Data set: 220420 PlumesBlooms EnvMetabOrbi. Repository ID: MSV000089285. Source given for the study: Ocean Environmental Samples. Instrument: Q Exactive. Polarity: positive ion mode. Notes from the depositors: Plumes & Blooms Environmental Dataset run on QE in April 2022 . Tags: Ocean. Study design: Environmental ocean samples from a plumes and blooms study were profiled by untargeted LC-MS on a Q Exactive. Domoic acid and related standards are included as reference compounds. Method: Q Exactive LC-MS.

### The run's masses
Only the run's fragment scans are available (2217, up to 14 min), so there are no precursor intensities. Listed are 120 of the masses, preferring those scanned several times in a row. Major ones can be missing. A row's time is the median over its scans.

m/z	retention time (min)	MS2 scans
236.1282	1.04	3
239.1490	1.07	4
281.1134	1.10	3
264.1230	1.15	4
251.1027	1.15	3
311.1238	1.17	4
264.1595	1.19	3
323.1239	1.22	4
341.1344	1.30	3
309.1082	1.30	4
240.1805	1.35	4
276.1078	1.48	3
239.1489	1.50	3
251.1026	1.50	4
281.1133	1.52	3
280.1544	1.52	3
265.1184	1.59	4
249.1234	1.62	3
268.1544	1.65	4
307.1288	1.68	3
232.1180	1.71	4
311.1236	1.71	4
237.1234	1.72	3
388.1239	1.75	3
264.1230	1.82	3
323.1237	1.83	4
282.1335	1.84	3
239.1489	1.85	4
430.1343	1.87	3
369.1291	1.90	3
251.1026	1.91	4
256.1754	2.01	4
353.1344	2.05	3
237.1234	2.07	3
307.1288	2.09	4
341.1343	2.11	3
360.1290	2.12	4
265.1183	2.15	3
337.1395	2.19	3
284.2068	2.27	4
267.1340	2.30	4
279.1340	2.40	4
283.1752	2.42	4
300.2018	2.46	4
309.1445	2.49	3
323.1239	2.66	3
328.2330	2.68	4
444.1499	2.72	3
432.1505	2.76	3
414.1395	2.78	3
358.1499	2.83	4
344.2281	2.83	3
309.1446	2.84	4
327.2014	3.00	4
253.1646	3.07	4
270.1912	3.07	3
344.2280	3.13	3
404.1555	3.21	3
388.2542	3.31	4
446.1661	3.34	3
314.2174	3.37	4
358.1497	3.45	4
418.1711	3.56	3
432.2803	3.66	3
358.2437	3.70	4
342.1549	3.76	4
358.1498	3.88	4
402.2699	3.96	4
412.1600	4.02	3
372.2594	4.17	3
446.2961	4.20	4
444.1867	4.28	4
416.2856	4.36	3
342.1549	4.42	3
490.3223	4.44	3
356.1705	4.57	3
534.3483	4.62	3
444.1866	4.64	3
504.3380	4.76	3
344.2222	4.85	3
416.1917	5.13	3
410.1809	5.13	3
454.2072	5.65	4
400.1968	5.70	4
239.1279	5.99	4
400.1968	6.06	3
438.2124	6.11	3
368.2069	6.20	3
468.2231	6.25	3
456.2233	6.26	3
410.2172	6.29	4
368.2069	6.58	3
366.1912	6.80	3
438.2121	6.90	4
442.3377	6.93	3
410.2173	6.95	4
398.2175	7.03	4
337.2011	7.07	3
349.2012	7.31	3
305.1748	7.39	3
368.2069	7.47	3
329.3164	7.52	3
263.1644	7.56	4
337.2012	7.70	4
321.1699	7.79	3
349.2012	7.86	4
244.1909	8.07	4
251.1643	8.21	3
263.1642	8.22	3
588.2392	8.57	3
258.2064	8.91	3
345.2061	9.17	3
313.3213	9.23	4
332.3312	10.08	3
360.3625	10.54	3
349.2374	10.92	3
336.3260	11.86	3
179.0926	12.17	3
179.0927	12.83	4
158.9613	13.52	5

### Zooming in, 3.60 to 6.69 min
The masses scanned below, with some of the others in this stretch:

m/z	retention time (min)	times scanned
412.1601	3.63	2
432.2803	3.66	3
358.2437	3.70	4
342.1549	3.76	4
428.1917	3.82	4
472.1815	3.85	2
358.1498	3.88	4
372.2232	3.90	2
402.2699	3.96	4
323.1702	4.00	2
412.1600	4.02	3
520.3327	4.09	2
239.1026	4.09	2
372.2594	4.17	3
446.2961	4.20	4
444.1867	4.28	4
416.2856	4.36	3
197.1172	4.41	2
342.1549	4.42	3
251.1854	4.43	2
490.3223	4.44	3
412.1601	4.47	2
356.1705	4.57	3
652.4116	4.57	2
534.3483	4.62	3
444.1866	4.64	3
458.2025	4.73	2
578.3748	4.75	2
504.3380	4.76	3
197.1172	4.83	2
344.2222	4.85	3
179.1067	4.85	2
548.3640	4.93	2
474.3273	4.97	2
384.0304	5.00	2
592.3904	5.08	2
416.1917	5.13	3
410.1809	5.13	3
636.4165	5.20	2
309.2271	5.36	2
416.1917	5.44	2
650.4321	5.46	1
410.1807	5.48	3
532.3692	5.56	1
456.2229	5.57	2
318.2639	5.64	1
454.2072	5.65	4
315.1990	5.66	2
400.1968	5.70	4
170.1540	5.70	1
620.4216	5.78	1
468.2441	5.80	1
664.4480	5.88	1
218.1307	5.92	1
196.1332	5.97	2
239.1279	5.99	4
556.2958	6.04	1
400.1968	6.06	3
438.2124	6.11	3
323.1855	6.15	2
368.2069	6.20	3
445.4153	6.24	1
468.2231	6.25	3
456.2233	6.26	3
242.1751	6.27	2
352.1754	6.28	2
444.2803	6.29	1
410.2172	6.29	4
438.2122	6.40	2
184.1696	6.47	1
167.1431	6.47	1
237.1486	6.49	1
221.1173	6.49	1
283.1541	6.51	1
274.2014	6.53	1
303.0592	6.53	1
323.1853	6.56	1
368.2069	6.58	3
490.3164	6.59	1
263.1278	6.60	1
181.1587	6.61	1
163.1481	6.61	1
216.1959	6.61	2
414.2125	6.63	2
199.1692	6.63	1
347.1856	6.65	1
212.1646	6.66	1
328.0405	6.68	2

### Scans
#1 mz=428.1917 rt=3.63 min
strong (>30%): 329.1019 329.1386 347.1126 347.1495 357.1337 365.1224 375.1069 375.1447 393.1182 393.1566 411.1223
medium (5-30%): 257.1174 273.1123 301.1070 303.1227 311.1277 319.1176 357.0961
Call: Likely formula C20H26O9 ([M+NH4]+, ion C20H30NO9+). Confidence 0.97.
Peak assignments: 301.1070: C17H17O5+; 303.1227: C17H19O5+; 311.1277: C19H19O4+; 319.1176: C17H19O6+; 329.1019: C18H17O6+; 329.1386: C19H21O5+; 347.1126: C18H19O7+; 347.1495: C19H23O6+; 357.1337: C20H21O6+; 365.1224: C18H21O8+; 375.1447: C20H23O7+ (2 H2O + NH3 lost)

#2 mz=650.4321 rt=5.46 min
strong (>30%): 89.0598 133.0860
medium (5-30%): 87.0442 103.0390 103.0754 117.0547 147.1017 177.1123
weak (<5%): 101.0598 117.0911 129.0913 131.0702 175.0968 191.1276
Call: Likely formula C29H60O14 ([M+NH4]+, ion C29H64NO14+). Confidence 0.92. Likely class: Organooxygen compounds.
Peak assignments: 87.0442: C4H7O2+; 89.0598: C4H9O2+; 101.0598: C5H9O2+; 103.0390: C4H7O3+; 103.0754: C5H11O2+; 117.0547: C5H9O3+; 131.0702: C6H11O3+; 133.0860: C6H13O3+; 147.1017: C7H15O3+; 177.1123: C8H17O4+

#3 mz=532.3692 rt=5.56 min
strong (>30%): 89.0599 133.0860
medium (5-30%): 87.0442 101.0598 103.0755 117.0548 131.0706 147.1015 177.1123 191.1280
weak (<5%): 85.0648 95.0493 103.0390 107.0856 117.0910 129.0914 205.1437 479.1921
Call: Likely formula C24H50O11 ([M+NH4]+, ion C24H54NO11+). Confidence 0.95. Likely class: Organooxygen compounds.
Peak assignments: 87.0442: C4H7O2+; 89.0599: C4H9O2+; 101.0598: C5H9O2+; 103.0755: C5H11O2+; 117.0548: C5H9O3+; 131.0706: C6H11O3+; 133.0860: C6H13O3+; 147.1015: C7H15O3+; 177.1123: C8H17O4+; 191.1280: C9H19O4+
Chance of each structure for C24H50O11 [M+NH4]+: COCCOCCOCCOCCOCCOCCOCCOCCOCCOCCOC(C)C, p=0.11; other, p=0.89

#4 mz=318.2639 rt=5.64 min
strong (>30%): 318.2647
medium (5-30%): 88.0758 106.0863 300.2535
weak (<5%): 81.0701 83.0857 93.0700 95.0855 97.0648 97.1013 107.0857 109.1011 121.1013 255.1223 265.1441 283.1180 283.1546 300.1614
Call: Likely formula C17H35NO4 ([M+H]+, ion C17H36NO4+). Confidence 0.95.
Peak assignments: 81.0701: C6H9+; 83.0857: C6H11+; 88.0758: C4H10NO+; 93.0700: C7H9+; 95.0855: C7H11+; 97.0648: C6H9O+; 97.1013: C7H13+; 106.0863: C4H12NO2+; 107.0857: C8H11+; 109.1011: C8H13+; 121.1013: C9H13+; 300.2535: C17H34NO3+ (H2O lost); 318.2647: precursor

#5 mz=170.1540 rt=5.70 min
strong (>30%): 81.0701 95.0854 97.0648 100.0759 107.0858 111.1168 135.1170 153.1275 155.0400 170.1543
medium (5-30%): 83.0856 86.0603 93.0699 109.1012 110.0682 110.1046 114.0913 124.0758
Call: Likely formula C10H19NO ([M+H]+, ion C10H20NO+). Confidence 0.85.
Peak assignments: 81.0701: C6H9+ (C4H11NO lost); 83.0856: C6H11+ (C4H9NO lost); 86.0603: C4H8NO+ (C6H12 lost); 93.0699: C7H9+; 95.0854: C7H11+ (C3H9NO lost); 97.0648: C6H9O+ (C4H11N lost); 100.0759: C5H10NO+ (C5H10 lost); 107.0858: C8H11+; 109.1012: C8H13+ (C2H7NO lost); 111.1168: C8H15+ (C2H5NO lost); 114.0913: C6H12NO+ (C4H8 lost); 135.1170: C10H15+ (H2O + NH3 lost); 153.1275: C10H17O+ (NH3 lost); 170.1543: precursor

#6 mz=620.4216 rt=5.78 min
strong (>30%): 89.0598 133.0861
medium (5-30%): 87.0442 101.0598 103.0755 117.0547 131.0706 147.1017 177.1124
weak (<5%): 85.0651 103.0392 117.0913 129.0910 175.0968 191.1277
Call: Likely formula C28H58O13 ([M+NH4]+, ion C28H62NO13+). Confidence 0.96. Likely class: Organooxygen compounds.
Peak assignments: 87.0442: C4H7O2+; 89.0598: C4H9O2+; 101.0598: C5H9O2+; 103.0755: C5H11O2+; 117.0547: C5H9O3+; 131.0706: C6H11O3+; 133.0861: C6H13O3+; 147.1017: C7H15O3+; 177.1124: C8H17O4+

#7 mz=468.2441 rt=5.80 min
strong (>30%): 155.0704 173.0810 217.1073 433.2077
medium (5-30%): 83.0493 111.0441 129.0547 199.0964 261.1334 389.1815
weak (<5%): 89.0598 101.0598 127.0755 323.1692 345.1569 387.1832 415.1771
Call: Likely formula C20H34O11 ([M+NH4]+, ion C20H38NO11+). Confidence 0.96. Likely class: Carboxylic acids and derivatives.
Peak assignments: 83.0493: C5H7O+; 89.0598: C4H9O2+; 101.0598: C5H9O2+; 111.0441: C6H7O2+; 129.0547: C6H9O3+; 155.0704: C8H11O3+; 173.0810: C8H13O4+; 199.0964: C10H15O4+; 217.1073: C10H17O5+; 261.1334: C12H21O6+; 389.1815: C18H29O9+; 433.2077: C20H33O10+ (H2O + NH3 lost)
Chance of each structure for C20H34O11 [M+NH4]+: O=C(O)CCCCC(=O)OCCOCCOCCOCCOC(=O)CCCCC(=O)O, p=0.07; O=C(CCCCC(=O)OCCOCCOC(=O)CCCCC(=O)OCCO)OCCO (in silico), p=0.05; other, p=0.88

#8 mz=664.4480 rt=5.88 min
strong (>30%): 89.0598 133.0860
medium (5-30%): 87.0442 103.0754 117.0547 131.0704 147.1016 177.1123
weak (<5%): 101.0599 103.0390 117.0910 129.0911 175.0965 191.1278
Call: Likely formula C30H62O14 ([M+NH4]+, ion C30H66NO14+). Confidence 0.96. Likely class: Organooxygen compounds.
Peak assignments: 87.0442: C4H7O2+; 89.0598: C4H9O2+; 101.0599: C5H9O2+; 103.0754: C5H11O2+; 117.0547: C5H9O3+; 131.0704: C6H11O3+; 133.0860: C6H13O3+; 147.1016: C7H15O3+; 177.1123: C8H17O4+

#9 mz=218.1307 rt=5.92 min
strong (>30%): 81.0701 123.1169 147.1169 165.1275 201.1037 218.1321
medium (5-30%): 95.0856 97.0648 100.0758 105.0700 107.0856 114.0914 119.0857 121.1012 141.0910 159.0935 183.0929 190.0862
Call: Best ion formula, uncertain: C11H21ClNO+. Confidence 0.64.
Peak assignments: 81.0701: C6H9+; 95.0856: C7H11+; 97.0648: C6H9O+; 100.0758: C5H10NO+; 105.0700: C8H9+; 107.0856: C8H11+; 114.0914: C6H12NO+; 119.0857: C9H11+; 121.1012: C9H13+; 123.1169: C9H15+ (C2H6ClNO lost); 159.0935: C9H16Cl+ (C2H5NO lost); 183.0929: C11H16Cl+ (H2O + NH3 lost); 201.1037: C11H18ClO+ (NH3 lost); 218.1321: precursor

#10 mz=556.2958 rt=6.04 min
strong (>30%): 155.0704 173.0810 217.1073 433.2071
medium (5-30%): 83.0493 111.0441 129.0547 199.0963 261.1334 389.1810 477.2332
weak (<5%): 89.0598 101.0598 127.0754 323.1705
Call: Likely formula C24H42O13 ([M+NH4]+, ion C24H46NO13+). Confidence 0.97. Likely class: Carboxylic acids and derivatives.
Peak assignments: 83.0493: C5H7O+; 89.0598: C4H9O2+; 111.0441: C6H7O2+; 129.0547: C6H9O3+; 155.0704: C8H11O3+; 173.0810: C8H13O4+; 199.0963: C10H15O4+; 217.1073: C10H17O5+; 261.1334: C12H21O6+; 477.2332: C22H37O11+
Chance of each structure for C24H42O13 [M+NH4]+: O=C(CCCCC(=O)OCCOCCOC(=O)CCCCC(=O)OCCOCCO)OCCOCCO (in silico), p=0.18; other, p=0.82

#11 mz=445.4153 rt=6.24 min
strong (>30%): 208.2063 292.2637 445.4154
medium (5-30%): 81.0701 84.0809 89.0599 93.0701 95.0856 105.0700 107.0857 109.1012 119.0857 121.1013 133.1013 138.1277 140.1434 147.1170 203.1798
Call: Likely formula C29H52N2O ([M+H]+, ion C29H53N2O+). Confidence 0.94.
Peak assignments: 81.0701: C6H9+; 84.0809: C5H10N+; 93.0701: C7H9+; 95.0856: C7H11+; 105.0700: C8H9+; 107.0857: C8H11+; 109.1012: C8H13+; 119.0857: C9H11+; 121.1013: C9H13+; 133.1013: C10H13+; 138.1277: C9H16N+; 140.1434: C9H18N+; 147.1170: C11H15+; 203.1798: C15H23+; 208.2063: C14H26N+; 292.2637: C19H34NO+; 445.4154: precursor

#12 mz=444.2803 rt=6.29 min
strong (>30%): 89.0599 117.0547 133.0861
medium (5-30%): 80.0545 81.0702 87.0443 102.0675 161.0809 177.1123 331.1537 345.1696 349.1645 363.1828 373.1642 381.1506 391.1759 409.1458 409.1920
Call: Formula candidates: C19H42NO10+ 0.55. If right, neutral C19H38O10, [M+NH4]+. If C19H42NO10+: peaks explained: 177.1123 C8H17O4+, 161.0809 C7H13O4+, 133.0861 C6H13O3+, 117.0547 C5H9O3+, 89.0599 C4H9O2+, 87.0443 C4H7O2+, 81.0702 C6H9+. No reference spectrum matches.

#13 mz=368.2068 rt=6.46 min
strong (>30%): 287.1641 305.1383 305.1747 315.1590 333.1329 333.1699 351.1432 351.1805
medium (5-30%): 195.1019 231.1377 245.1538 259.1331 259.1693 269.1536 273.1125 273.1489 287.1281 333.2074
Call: Likely formula C19H26O6 ([M+NH4]+, ion C19H30NO6+). Confidence 0.99.
Peak assignments: 195.1019: C11H15O3+; 231.1377: C15H19O2+; 245.1538: C16H21O2+; 259.1331: C16H19O3+; 259.1693: C17H23O2+; 269.1536: C18H21O2+; 273.1125: C16H17O4+; 273.1489: C17H21O3+; 287.1281: C17H19O4+; 287.1641: C18H23O3+; 305.1383: C17H21O5+; 305.1747: C18H25O4+ (CH5NO2 lost); 315.1590: C19H23O4+ (2 H2O + NH3 lost); 333.1699: C19H25O5+ (H2O + NH3 lost); 351.1805: C19H27O6+ (NH3 lost)

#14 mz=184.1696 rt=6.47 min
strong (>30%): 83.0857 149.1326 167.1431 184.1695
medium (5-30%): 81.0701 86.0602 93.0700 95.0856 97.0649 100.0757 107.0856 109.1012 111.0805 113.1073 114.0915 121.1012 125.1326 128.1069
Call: Ion formula C11H22NO+; adduct and structure open. Confidence 1.00.
Peak assignments: 81.0701: C6H9+; 83.0857: C6H11+; 86.0602: C4H8NO+ (C7H14 lost); 93.0700: C7H9+; 95.0856: C7H11+ (C4H11NO lost); 97.0649: C6H9O+ (C5H13N lost); 100.0757: C5H10NO+ (C6H12 lost); 107.0856: C8H11+; 109.1012: C8H13+ (C3H9NO lost); 111.0805: C7H11O+ (C4H11N lost); 114.0915: C6H12NO+ (C5H10 lost); 121.1012: C9H13+; 125.1326: C9H17+ (C2H5NO lost); 128.1069: C7H14NO+ (C4H8 lost); 149.1326: C11H17+ (H2O + NH3 lost); 167.1431: C11H19O+ (NH3 lost); 184.1695: precursor
Chance of each structure for C11H23NO2 [M+H-H2O]+: 3-hydroxyundecanamide, CCCCCCCCC(O)CC(N)=O, p=0.05; other, p=0.95

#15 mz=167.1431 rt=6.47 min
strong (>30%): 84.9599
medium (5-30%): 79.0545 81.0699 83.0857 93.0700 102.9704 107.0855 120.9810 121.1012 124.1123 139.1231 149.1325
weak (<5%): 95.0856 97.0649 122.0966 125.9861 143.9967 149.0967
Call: Ion formula C11H19O+; adduct and structure open.

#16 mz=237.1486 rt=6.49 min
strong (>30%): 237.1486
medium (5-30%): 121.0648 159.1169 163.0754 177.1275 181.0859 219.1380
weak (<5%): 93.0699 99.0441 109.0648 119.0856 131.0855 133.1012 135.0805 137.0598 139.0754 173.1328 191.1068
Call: Likely formula C14H20O3 ([M+H]+, ion C14H21O3+). Confidence 0.90.
Peak assignments: 93.0699: C7H9+; 99.0441: C5H7O2+; 109.0648: C7H9O+; 119.0856: C9H11+; 121.0648: C8H9O+; 131.0855: C10H11+; 133.1012: C10H13+; 135.0805: C9H11O+; 137.0598: C8H9O2+; 139.0754: C8H11O2+ (C6H10O lost); 159.1169: C12H15+ (C2H6O3 lost); 163.0754: C10H11O2+ (C4H10O lost); 173.1328: C13H17+ (CH2O2 + H2O lost); 177.1275: C12H17O+ (C2H4O2 lost); 181.0859: C10H13O3+ (C4H8 lost); 191.1068: C12H15O2+ (C2H6O lost); 219.1380: C14H19O2+ (H2O lost); 237.1486: precursor

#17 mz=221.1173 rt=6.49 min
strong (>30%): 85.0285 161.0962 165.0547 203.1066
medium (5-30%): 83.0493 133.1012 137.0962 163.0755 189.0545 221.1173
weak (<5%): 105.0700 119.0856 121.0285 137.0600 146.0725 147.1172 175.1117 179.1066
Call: Ion formula C13H17O3+; adduct and structure open. Confidence 1.00.
Peak assignments: 83.0493: C5H7O+; 85.0285: C4H5O2+; 133.1012: C10H13+ (C3H4O3 lost); 137.0600: C8H9O2+ (C5H8O lost); 137.0962: C9H13O+ (C4H4O2 lost); 161.0962: C11H13O+ (C2H4O2 lost); 163.0755: C10H11O2+ (C3H6O lost); 165.0547: C9H9O3+ (C4H8 lost); 179.1066: C11H15O2+ (C2H2O lost); 203.1066: C13H15O2+ (H2O lost); 221.1173: precursor

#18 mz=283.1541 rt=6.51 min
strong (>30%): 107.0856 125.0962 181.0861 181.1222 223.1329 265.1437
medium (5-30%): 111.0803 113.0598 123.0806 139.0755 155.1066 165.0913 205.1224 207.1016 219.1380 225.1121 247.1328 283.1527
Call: Ion formula C15H23O5+; adduct and structure open. Confidence 1.00.
Peak assignments: 107.0856: C8H11+; 111.0803: C7H11O+; 113.0598: C6H9O2+; 123.0806: C8H11O+; 125.0962: C8H13O+; 139.0755: C8H11O2+; 155.1066: C9H15O2+; 165.0913: C10H13O2+; 181.0861: C10H13O3+; 181.1222: C11H17O2+; 205.1224: C13H17O2+ (C2H6O3 lost); 207.1016: C12H15O3+ (C3H8O2 lost); 219.1380: C14H19O2+ (CH2O2 + H2O lost); 223.1329: C13H19O3+ (C2H4O2 lost); 225.1121: C12H17O4+ (C3H6O lost); 247.1328: C15H19O3+ (2 H2O lost); 265.1437: C15H21O4+ (H2O lost); 283.1527: precursor

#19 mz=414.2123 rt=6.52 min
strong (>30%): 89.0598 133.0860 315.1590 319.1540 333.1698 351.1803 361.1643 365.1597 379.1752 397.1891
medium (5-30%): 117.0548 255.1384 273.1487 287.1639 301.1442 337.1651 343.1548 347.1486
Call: Likely formula C20H28O8 ([M+NH4]+, ion C20H32NO8+). Confidence 0.96.
Peak assignments: 89.0598: C4H9O2+; 117.0548: C5H9O3+; 133.0860: C6H13O3+; 255.1384: C17H19O2+; 273.1487: C17H21O3+; 287.1639: C18H23O3+; 301.1442: C18H21O4+; 315.1590: C19H23O4+; 319.1540: C18H23O5+; 333.1698: C19H25O5+; 337.1651: C18H25O6+ (C2H7NO2 lost); 343.1548: C20H23O5+; 347.1486: C19H23O6+; 351.1803: C19H27O6+ (CH5NO2 lost); 361.1643: C20H25O6+ (2 H2O + NH3 lost); 365.1597: C19H25O7+; 379.1752: C20H27O7+ (H2O + NH3 lost)

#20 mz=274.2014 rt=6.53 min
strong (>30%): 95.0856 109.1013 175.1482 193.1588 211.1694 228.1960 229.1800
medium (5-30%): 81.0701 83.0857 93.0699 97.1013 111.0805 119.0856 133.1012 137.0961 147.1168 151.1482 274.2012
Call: Ion formula C14H28NO4+; adduct and structure open. Confidence 1.00.
Peak assignments: 81.0701: C6H9+; 83.0857: C6H11+; 93.0699: C7H9+; 95.0856: C7H11+; 97.1013: C7H13+; 109.1013: C8H13+; 111.0805: C7H11O+; 119.0856: C9H11+; 133.1012: C10H13+; 137.0961: C9H13O+; 147.1168: C11H15+; 151.1482: C11H19+; 175.1482: C13H19+; 193.1588: C13H21O+; 211.1694: C13H23O2+ (CH5NO2 lost); 228.1960: C13H26NO2+ (CH2O2 lost); 229.1800: C13H25O3+ (CH3NO lost); 274.2012: precursor

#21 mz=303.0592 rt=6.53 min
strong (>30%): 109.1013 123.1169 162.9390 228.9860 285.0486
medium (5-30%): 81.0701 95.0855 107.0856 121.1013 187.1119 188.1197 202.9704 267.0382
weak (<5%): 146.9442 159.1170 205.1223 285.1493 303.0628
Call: Likely formula C13H19BrO3 ([M+H]+, ion C13H20BrO3+). Confidence 0.94.
Peak assignments: 81.0701: C6H9+; 95.0855: C7H11+; 107.0856: C8H11+; 109.1013: C8H13+; 121.1013: C9H13+; 123.1169: C9H15+; 159.1170: C12H15+; 162.9390: C4H4BrO2+; 187.1119: C13H15O+; 202.9704: C7H8BrO2+; 228.9860: C9H10BrO2+ (C4H10O lost); 267.0382: C13H16BrO+ (2 H2O lost); 285.0486: C13H18BrO2+ (H2O lost); 303.0628: precursor

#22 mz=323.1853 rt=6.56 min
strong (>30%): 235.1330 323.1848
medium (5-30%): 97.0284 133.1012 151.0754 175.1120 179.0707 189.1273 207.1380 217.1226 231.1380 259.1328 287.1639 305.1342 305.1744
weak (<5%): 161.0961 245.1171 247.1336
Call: Ion formula C18H27O5+; adduct and structure open. Confidence 1.00.
Peak assignments: 97.0284: C5H5O2+; 133.1012: C10H13+; 151.0754: C9H11O2+; 161.0961: C11H13O+; 175.1120: C12H15O+; 179.0707: C10H11O3+; 189.1273: C13H17O+; 207.1380: C13H19O2+; 217.1226: C14H17O2+; 231.1380: C15H19O2+ (C3H8O3 lost); 235.1330: C14H19O3+ (C4H8O2 lost); 245.1171: C15H17O3+; 247.1336: C15H19O3+ (C3H8O2 lost); 259.1328: C16H19O3+; 287.1639: C18H23O3+ (2 H2O lost); 305.1744: C18H25O4+ (H2O lost); 323.1848: precursor

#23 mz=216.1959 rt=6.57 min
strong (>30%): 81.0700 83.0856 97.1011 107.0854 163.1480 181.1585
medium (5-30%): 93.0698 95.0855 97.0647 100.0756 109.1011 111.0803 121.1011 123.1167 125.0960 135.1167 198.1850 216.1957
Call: Ion formula C12H26NO2+; adduct and structure open. Confidence 1.00.
Peak assignments: 81.0700: C6H9+; 83.0856: C6H11+; 93.0698: C7H9+; 95.0855: C7H11+; 97.0647: C6H9O+; 97.1011: C7H13+; 100.0756: C5H10NO+; 107.0854: C8H11+; 109.1011: C8H13+; 111.0803: C7H11O+; 121.1011: C9H13+; 123.1167: C9H15+; 135.1167: C10H15+; 163.1480: C12H19+ (2 H2O + NH3 lost); 181.1585: C12H21O+ (H2O + NH3 lost); 198.1850: C12H24NO+ (H2O lost); 216.1957: precursor

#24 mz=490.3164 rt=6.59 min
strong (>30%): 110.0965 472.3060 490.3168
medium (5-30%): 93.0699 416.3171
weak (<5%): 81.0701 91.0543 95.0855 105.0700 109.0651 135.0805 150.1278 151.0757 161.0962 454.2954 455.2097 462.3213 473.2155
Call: Ion formula C28H44NO6+; adduct and structure open. Confidence 1.00.
Peak assignments: 81.0701: C6H9+; 93.0699: C7H9+; 109.0651: C7H9O+; 110.0965: C7H12N+; 416.3171: C26H42NO3+ (C2H2O3 lost); 472.3060: C28H42NO5+ (H2O lost); 490.3168: precursor

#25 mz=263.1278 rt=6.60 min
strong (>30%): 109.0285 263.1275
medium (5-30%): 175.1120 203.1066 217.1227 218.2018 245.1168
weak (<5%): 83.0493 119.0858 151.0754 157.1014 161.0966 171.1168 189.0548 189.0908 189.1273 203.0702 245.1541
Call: Ion formula C15H19O4+; adduct and structure open. Confidence 1.00.
Peak assignments: 109.0285: C6H5O2+; 157.1014: C12H13+; 161.0966: C11H13O+; 175.1120: C12H15O+ (C3H4O3 lost); 189.0908: C12H13O2+ (C3H6O2 lost); 189.1273: C13H17O+ (C2H2O3 lost); 203.1066: C13H15O2+ (C2H4O2 lost); 217.1227: C14H17O2+ (CH2O2 lost); 245.1168: C15H17O3+ (H2O lost); 263.1275: precursor

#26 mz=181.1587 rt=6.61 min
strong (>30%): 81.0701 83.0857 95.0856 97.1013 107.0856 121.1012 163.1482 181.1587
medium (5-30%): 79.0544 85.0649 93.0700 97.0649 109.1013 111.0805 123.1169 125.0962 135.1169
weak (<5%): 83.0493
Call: Ion formula C12H21O+; adduct and structure open. Confidence 1.00.
Peak assignments: 79.0544: C6H7+; 81.0701: C6H9+; 83.0493: C5H7O+ (C7H14 lost); 83.0857: C6H11+ (C6H10O lost); 85.0649: C5H9O+ (C7H12 lost); 93.0700: C7H9+ (C5H12O lost); 95.0856: C7H11+ (C5H10O lost); 97.0649: C6H9O+ (C6H12 lost); 97.1013: C7H13+ (C5H8O lost); 107.0856: C8H11+ (C4H10O lost); 109.1013: C8H13+ (C4H8O lost); 111.0805: C7H11O+ (C5H10 lost); 121.1012: C9H13+ (C3H8O lost); 123.1169: C9H15+ (C3H6O lost); 125.0962: C8H13O+ (C4H8 lost); 135.1169: C10H15+ (C2H6O lost); 163.1482: C12H19+ (H2O lost); 181.1587: precursor

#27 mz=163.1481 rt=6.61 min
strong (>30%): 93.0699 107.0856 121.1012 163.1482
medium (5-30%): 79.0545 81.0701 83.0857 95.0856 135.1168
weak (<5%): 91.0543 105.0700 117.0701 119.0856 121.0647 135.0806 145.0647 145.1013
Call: Ion formula C12H19+; adduct and structure open. May be an in-source fragment. Confidence 1.00.
Peak assignments: 79.0545: C6H7+ (C6H12 lost); 81.0701: C6H9+ (C6H10 lost); 83.0857: C6H11+ (C6H8 lost); 91.0543: C7H7+ (C5H12 lost); 93.0699: C7H9+ (C5H10 lost); 95.0856: C7H11+ (C5H8 lost); 107.0856: C8H11+ (C4H8 lost); 121.1012: C9H13+ (C3H6 lost); 135.1168: C10H15+ (C2H4 lost); 163.1482: precursor

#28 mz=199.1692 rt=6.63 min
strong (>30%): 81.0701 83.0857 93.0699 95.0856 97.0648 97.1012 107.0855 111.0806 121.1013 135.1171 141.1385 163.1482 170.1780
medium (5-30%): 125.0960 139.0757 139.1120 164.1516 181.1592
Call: Ion formula C12H23O2+; adduct and structure open. Confidence 1.00. Likely class: Lactones.
Peak assignments: 81.0701: C6H9+; 83.0857: C6H11+; 93.0699: C7H9+; 95.0856: C7H11+; 97.0648: C6H9O+; 97.1012: C7H13+; 107.0855: C8H11+; 111.0806: C7H11O+ (C5H12O lost); 121.1013: C9H13+; 125.0960: C8H13O+ (C4H10O lost); 135.1171: C10H15+; 139.1120: C9H15O+ (C3H8O lost); 163.1482: C12H19+ (2 H2O lost); 181.1592: C12H21O+ (H2O lost)

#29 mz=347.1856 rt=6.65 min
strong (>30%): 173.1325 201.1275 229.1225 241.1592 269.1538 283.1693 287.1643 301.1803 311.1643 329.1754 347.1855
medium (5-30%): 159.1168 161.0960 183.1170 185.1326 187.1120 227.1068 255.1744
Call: Ion formula C20H27O5+; adduct and structure open. Confidence 1.00.
Peak assignments: 159.1168: C12H15+; 161.0960: C11H13O+; 173.1325: C13H17+; 183.1170: C14H15+; 185.1326: C14H17+; 187.1120: C13H15O+; 201.1275: C14H17O+; 227.1068: C15H15O2+; 229.1225: C15H17O2+; 241.1592: C17H21O+; 255.1744: C18H23O+ (C2H4O4 lost); 269.1538: C18H21O2+ (C2H6O3 lost); 283.1693: C19H23O2+ (CH2O2 + H2O lost); 287.1643: C18H23O3+ (C2H4O2 lost); 301.1803: C19H25O3+ (CH2O2 lost); 311.1643: C20H23O3+ (2 H2O lost); 329.1754: C20H25O4+ (H2O lost); 347.1855: precursor

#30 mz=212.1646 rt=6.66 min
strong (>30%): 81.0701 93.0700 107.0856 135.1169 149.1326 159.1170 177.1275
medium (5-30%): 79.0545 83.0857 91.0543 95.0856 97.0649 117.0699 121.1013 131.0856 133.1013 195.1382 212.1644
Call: Ion formula C12H22NO2+; adduct and structure open. Confidence 1.00.
Peak assignments: 79.0545: C6H7+; 81.0701: C6H9+; 83.0857: C6H11+; 91.0543: C7H7+; 93.0700: C7H9+; 95.0856: C7H11+; 97.0649: C6H9O+; 107.0856: C8H11+; 117.0699: C9H9+; 121.1013: C9H13+ (C3H9NO2 lost); 131.0856: C10H11+; 133.1013: C10H13+; 135.1169: C10H15+ (C2H7NO2 lost); 149.1326: C11H17+ (CH5NO2 lost); 159.1170: C12H15+ (2 H2O + NH3 lost); 177.1275: C12H17O+ (H2O + NH3 lost); 195.1382: C12H19O2+ (NH3 lost); 212.1644: precursor

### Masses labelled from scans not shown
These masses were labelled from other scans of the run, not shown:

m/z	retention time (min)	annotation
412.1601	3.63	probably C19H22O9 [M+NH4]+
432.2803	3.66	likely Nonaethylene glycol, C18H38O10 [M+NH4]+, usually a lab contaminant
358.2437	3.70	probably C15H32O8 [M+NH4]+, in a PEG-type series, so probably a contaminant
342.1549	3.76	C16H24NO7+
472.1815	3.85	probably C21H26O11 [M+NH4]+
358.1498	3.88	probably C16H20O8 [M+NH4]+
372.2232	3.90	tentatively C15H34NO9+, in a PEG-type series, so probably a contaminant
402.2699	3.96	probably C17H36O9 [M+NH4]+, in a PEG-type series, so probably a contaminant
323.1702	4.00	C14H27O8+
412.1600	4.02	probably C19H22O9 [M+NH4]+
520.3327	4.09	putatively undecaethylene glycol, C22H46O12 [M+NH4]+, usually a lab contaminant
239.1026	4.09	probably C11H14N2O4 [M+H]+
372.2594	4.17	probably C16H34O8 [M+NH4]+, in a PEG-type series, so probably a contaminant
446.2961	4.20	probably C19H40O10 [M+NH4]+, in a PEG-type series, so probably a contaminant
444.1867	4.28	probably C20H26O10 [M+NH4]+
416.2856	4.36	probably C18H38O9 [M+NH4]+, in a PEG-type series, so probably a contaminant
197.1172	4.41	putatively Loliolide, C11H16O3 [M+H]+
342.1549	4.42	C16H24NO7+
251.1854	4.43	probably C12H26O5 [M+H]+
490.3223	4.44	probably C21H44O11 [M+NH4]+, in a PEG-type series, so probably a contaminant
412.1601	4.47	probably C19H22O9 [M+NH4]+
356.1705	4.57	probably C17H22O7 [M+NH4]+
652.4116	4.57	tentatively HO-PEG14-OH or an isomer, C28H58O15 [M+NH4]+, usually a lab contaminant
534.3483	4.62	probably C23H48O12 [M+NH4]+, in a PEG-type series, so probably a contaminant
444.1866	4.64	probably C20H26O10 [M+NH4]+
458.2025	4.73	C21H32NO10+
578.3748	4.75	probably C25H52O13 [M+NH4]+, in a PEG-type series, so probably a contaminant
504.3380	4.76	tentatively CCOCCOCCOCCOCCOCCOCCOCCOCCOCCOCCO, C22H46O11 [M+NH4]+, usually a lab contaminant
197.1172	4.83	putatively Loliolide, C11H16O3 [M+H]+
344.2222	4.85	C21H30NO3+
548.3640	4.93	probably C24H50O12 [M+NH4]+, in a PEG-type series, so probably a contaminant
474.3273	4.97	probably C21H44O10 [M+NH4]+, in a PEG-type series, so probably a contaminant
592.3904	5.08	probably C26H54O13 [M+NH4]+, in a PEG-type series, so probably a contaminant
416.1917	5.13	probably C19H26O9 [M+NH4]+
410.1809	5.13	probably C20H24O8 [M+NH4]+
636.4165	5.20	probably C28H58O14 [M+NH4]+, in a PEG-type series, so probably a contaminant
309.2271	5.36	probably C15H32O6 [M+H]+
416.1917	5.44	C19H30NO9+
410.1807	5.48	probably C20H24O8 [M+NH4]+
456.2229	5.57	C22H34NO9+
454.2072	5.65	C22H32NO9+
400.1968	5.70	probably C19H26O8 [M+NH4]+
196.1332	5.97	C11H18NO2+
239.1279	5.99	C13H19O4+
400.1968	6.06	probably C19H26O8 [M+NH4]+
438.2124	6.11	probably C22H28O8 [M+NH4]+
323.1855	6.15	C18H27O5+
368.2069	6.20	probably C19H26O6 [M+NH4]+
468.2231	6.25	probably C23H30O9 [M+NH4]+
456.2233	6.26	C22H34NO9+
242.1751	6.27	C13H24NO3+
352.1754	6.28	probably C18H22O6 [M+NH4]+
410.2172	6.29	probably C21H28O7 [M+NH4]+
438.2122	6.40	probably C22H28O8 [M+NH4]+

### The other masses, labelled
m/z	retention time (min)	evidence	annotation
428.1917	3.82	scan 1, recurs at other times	probably C20H26O9 [M+NH4]+ (perhaps background, or a peak's tail)
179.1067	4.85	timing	probably [M+H-H2O]+ of the molecule that gives 197.1172 (putatively Loliolide)
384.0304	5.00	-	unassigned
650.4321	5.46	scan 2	probably C29H60O14 [M+NH4]+, in a PEG-type series, so probably a contaminant
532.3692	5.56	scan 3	probably C24H50O11 [M+NH4]+
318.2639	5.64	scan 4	probably C17H35NO4 [M+H]+
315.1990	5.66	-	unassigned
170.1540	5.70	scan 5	probably C10H19NO [M+H]+
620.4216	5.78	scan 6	probably C28H58O13 [M+NH4]+
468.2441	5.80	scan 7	probably C20H34O11 [M+NH4]+
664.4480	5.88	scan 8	probably C30H62O14 [M+NH4]+
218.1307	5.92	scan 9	tentatively C11H21ClNO+
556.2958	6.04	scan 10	probably C24H42O13 [M+NH4]+
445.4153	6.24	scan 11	probably C29H52N2O [M+H]+
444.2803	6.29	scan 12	unassigned
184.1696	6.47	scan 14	C11H22NO+
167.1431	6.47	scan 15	probably C11H19O+
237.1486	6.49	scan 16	probably C14H20O3 [M+H]+
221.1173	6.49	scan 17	C13H17O3+
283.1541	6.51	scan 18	C15H23O5+
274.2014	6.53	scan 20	C14H28NO4+
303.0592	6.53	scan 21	probably C13H19BrO3 [M+H]+
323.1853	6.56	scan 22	C18H27O5+
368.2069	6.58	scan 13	probably C19H26O6 [M+NH4]+
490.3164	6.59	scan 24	C28H44NO6+
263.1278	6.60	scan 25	C15H19O4+
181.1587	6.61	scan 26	C12H21O+
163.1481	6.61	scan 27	C12H19+
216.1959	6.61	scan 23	C12H26NO2+
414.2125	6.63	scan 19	probably C20H28O8 [M+NH4]+
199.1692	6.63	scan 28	C12H23O2+
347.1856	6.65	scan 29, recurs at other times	C20H27O5+ (perhaps background, or a peak's tail)
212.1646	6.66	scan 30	C12H22NO2+
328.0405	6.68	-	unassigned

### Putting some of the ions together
- At 4.83 min, 2 masses probably come from one molecule, putatively Loliolide (C11H16O3): 197.1172 [M+H]+ and 179.1067 [M+H-H2O]+.